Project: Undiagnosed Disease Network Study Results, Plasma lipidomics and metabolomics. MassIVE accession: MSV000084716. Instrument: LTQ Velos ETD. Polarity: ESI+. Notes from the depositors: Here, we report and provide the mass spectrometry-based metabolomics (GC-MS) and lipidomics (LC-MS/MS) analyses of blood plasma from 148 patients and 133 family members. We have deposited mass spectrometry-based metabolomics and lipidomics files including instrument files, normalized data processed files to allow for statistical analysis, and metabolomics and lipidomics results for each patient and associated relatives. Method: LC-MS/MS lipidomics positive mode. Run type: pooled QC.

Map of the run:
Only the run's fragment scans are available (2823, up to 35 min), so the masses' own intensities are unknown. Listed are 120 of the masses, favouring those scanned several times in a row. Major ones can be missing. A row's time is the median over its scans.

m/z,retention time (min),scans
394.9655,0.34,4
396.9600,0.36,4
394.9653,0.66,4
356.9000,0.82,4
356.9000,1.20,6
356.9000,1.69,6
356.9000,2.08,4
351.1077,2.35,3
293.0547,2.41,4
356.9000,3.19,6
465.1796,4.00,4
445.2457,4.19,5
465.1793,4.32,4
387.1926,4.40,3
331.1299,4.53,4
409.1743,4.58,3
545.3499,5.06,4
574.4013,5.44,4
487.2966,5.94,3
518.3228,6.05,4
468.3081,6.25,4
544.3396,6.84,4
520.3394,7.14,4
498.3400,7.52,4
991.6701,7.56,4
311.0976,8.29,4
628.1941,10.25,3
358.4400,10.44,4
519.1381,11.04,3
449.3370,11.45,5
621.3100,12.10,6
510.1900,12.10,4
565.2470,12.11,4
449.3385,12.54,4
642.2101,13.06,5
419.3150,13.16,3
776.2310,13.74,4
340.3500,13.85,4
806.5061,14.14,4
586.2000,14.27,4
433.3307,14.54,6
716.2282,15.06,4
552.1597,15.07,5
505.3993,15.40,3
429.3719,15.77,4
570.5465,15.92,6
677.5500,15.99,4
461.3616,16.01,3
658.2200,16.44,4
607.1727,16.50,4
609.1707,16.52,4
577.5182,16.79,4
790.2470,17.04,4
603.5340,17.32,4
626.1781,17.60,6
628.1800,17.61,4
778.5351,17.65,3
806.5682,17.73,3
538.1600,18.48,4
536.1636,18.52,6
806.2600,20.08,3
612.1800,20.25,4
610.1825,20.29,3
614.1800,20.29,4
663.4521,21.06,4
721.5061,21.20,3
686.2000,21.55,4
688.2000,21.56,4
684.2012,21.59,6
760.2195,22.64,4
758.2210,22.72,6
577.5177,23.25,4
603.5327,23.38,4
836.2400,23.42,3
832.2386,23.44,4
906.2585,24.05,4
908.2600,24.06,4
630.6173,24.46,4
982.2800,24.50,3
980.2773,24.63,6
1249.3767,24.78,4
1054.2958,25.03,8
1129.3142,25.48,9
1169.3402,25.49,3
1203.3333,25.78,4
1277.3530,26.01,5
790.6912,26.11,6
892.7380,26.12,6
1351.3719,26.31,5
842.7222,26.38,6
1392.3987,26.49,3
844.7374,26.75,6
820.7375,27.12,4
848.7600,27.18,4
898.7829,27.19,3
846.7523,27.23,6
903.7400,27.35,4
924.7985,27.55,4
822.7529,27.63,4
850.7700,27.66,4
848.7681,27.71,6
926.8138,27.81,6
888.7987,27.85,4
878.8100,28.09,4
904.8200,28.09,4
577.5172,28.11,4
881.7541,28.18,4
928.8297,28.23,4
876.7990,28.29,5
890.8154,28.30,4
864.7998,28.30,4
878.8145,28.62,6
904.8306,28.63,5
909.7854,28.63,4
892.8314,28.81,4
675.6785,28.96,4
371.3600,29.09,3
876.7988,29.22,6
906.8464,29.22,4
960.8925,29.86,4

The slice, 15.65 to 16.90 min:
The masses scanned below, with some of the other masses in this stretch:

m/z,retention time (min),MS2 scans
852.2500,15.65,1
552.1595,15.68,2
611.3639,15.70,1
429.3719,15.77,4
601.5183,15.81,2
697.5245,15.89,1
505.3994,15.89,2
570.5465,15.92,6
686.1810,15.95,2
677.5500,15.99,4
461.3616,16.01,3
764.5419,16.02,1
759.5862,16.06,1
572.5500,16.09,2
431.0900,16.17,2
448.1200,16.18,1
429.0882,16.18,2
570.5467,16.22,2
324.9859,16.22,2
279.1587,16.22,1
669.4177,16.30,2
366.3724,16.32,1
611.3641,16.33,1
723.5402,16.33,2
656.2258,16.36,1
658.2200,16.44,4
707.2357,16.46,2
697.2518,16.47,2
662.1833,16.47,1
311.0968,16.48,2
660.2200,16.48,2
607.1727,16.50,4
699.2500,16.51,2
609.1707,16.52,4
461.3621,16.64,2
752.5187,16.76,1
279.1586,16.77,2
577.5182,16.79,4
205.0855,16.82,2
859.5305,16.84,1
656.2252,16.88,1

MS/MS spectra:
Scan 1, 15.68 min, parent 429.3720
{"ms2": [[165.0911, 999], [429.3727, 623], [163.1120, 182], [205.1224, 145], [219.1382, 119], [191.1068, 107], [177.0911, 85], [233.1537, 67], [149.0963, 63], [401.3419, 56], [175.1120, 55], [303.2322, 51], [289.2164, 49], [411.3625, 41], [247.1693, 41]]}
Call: Ion formula C29H49O2+; adduct and structure open. (p = 0.99)

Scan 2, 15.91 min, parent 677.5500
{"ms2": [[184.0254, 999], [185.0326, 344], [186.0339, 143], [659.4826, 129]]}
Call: Best ion formula, uncertain: C37H76N2O6P+. What was isolated is the M+2 isotope of that ion.

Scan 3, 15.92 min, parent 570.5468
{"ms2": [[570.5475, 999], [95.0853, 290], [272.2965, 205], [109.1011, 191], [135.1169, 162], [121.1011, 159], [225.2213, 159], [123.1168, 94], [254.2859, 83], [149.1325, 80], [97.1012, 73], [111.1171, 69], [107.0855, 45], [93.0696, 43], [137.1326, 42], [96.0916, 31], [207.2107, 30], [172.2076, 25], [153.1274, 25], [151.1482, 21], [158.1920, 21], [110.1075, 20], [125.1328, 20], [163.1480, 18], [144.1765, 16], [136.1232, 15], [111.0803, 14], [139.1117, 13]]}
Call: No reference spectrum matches. No formula scored well. By mass alone: 135.1169 C10H15+, 123.1168 C9H15+, 121.1011 C9H13+, 109.1011 C8H13+, 95.0853 C7H11+.

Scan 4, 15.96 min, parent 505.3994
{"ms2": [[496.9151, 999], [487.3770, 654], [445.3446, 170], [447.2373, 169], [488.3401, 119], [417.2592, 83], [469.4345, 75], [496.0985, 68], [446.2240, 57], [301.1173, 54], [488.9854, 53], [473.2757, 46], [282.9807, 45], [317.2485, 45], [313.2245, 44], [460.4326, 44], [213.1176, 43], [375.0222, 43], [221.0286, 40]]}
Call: Best ion formula, uncertain: C30H53N2O4+. A better scan would help confirm this. Some main peaks are unassigned, so the spectrum may be mixed.

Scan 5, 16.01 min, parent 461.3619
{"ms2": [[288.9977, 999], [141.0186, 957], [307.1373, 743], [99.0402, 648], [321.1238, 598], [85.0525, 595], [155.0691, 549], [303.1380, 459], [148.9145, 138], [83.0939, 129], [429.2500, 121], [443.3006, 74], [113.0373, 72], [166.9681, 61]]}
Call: Best ion formula, uncertain: C29H49O4+. A better scan would help confirm this. Some main peaks are unassigned, so the spectrum may be mixed.

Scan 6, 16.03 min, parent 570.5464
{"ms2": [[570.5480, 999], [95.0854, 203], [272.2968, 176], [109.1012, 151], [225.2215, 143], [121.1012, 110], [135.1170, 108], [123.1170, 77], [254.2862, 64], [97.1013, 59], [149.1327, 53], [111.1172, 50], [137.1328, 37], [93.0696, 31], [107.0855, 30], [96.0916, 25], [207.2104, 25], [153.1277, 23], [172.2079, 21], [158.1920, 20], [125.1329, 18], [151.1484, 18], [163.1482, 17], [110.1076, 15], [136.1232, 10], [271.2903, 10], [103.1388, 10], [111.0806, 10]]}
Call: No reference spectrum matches. No formula scored well. By mass alone: 135.1170 C10H15+, 123.1170 C9H15+, 121.1012 C9H13+, 109.1012 C8H13+, 95.0854 C7H11+.

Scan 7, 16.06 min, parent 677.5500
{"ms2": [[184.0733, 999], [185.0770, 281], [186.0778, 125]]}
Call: Best ion formula, uncertain: C37H76N2O6P+. What was isolated is the M+2 isotope of that ion. (p = 0.54)

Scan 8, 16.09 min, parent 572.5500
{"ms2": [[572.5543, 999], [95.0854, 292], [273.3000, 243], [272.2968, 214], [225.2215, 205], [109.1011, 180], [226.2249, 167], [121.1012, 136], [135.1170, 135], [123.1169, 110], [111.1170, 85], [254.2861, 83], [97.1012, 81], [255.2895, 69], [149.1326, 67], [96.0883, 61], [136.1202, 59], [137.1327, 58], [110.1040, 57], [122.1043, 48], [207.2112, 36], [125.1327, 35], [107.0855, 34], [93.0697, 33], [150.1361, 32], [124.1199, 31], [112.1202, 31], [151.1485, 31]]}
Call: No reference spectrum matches. No formula scored well. By mass alone: 135.1170 C10H15+, 123.1169 C9H15+, 121.1012 C9H13+, 109.1011 C8H13+, 95.0854 C7H11+.

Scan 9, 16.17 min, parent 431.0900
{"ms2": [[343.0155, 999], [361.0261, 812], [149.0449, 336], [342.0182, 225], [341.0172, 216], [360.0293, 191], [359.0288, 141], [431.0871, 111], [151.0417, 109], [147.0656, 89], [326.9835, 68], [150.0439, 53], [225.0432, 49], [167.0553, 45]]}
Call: Reads as inorganic or metal-containing ion. A better scan would help confirm this. (p = 0.78)

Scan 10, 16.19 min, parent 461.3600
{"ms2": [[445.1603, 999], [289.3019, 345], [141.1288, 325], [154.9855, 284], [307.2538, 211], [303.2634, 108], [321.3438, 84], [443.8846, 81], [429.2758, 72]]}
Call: Best ion formula, uncertain: C29H49O4+. A better scan would help confirm this. Some main peaks are unassigned, so the spectrum may be mixed.

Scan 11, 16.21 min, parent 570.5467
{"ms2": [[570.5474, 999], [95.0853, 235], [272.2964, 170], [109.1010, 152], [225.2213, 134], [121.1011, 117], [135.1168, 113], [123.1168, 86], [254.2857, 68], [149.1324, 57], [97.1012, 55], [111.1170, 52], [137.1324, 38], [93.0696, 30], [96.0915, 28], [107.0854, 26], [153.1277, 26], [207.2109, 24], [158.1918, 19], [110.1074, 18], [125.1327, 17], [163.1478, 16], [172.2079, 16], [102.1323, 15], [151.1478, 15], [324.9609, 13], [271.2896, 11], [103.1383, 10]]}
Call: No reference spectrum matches. No formula scored well. By mass alone: 135.1168 C10H15+, 123.1168 C9H15+, 121.1011 C9H13+, 109.1010 C8H13+, 95.0853 C7H11+.

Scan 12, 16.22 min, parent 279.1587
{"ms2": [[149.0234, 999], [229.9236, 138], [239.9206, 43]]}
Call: Likely formula C16H22O4 ([M+H]+, ion C16H23O4+). (p = 0.92)

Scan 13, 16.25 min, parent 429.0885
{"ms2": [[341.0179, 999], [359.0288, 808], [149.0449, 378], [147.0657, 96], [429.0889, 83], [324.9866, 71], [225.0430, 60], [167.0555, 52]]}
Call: Reads as siloxane background ion. (p = 0.95)

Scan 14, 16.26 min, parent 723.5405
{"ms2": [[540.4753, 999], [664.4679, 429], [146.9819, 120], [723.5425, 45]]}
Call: Assigned product ions: 664.4679 C36H68NNaO6P+, 146.9819 C2H5NaO4P+. Tentatively the lipid SM 34:2;O2 (C39H77N2O6P, [M+Na]+). (p = 0.55)

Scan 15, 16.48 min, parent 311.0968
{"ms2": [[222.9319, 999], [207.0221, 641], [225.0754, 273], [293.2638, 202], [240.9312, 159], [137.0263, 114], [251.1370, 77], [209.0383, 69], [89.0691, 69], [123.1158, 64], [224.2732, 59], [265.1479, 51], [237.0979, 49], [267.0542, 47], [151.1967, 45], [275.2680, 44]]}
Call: Reads as siloxane background ion. A better scan would help confirm this. (p = 0.93)

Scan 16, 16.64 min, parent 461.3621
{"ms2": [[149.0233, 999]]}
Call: Likely formula C29H48O4 ([M+H]+, ion C29H49O4+). (p = 0.72).
Possible structures for C29H48O4 [M+H]+ (probability): 1-O-decyl 2-O-undecyl benzene-1,2-dicarboxylate, CCCCCCCCCCCOC(=O)c1ccccc1C(=O)OCCCCCCCCCC 22% | 1-O-decyl 2-O-(9-methyldecyl) benzene-1,2-dicarboxylate, CCCCCCCCCCOC(=O)c1ccccc1C(=O)OCCCCCCCCC(C)C 7% | 2-O-(8-methylnonyl) 1-O-undecyl benzene-1,2-dicarboxylate, CCCCCCCCCCCOC(=O)c1ccccc1C(=O)OCCCCCCCC(C)C 4% | CCCCCCCCCCCCCCOC(=O)c1ccccc1C(=O)OC(C)CCC(C)C 4% | something else 63%

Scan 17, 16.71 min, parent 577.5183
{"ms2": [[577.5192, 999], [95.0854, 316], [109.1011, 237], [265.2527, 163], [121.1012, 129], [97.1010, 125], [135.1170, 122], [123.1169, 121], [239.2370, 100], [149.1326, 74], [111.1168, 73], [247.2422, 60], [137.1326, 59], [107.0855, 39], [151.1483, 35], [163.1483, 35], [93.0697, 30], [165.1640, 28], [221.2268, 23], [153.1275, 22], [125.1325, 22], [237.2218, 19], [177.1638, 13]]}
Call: Assigned product ions: 265.2527 C18H33O+, 121.1012 C9H13+, 109.1011 C8H13+, 95.0854 C7H11+. Ion formula C37H69O4+; adduct and structure open. (p = 1.00)

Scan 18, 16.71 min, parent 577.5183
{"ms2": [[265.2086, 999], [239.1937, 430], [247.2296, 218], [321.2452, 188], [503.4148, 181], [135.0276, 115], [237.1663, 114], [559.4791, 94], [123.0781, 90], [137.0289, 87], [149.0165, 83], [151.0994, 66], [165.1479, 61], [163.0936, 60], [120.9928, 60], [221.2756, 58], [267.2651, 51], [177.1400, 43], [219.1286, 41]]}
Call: Ion formula C37H69O4+; adduct and structure open. A better scan would help confirm this. Some main peaks are unassigned, so the spectrum may be mixed.

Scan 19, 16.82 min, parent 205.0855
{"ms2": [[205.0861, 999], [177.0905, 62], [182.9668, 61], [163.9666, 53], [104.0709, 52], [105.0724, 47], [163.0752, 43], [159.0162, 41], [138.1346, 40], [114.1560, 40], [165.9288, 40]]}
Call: Assigned ions: 177.0905 C11H13O2+, 163.0752 C10H11O2+. Best ion formula, uncertain: C12H13O3+.

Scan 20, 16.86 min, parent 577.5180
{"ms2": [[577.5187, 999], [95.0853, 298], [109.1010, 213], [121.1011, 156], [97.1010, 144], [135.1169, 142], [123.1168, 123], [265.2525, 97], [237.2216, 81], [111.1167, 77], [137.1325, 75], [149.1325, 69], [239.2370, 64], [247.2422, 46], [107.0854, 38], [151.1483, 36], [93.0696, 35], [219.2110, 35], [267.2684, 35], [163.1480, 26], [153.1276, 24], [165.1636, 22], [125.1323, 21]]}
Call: Peaks explained: 135.1169 C10H15+, 123.1168 C9H15+, 121.1011 C9H13+, 109.1010 C8H13+, 97.1010 C7H13+, 95.0853 C7H11+. Ion formula C37H69O4+; adduct and structure open. (p = 1.00)

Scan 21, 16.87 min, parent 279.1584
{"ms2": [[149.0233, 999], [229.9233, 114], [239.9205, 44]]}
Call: Likely formula C16H22O4 ([M+H]+, ion C16H23O4+). (p = 0.92)

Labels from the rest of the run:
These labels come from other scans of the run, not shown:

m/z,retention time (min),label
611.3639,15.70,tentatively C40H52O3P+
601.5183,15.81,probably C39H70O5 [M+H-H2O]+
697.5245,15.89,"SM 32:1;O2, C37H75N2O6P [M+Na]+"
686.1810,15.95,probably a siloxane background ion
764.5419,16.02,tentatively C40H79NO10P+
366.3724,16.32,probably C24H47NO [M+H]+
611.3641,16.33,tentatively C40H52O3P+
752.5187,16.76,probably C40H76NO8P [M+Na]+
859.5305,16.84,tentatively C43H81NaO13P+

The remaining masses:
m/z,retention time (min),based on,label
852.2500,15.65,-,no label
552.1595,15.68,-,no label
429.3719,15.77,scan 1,C29H49O2+
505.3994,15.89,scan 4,tentatively C30H53N2O4+ (the spectrum may be mixed)
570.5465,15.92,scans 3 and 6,no label
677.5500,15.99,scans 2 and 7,perhaps an isotope peak of C37H76N2O6P+
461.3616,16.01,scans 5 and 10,tentatively C29H49O4+ (the spectrum may be mixed)
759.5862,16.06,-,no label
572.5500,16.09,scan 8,no label
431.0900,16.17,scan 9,probably an inorganic or metal-containing ion
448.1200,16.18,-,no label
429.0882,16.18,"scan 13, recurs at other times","probably a siloxane background ion (perhaps background, or a peak's tail)"
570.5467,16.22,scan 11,no label
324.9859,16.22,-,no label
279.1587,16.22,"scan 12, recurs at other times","probably C16H22O4 [M+H]+ (perhaps background, or a peak's tail)"
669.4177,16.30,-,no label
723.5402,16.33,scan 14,"tentatively SM 34:2;O2, C39H77N2O6P [M+Na]+"
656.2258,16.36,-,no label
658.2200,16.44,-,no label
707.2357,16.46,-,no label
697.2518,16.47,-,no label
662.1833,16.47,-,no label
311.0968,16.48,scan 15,probably a siloxane background ion
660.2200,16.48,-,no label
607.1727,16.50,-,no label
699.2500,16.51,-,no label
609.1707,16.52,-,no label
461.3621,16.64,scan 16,probably C29H48O4 [M+H]+
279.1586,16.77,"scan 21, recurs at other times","probably C16H22O4 [M+H]+ (perhaps background, or a peak's tail)"
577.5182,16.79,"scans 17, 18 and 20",C37H69O4+
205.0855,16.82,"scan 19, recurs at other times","tentatively C12H13O3+ (perhaps background, or a peak's tail)"
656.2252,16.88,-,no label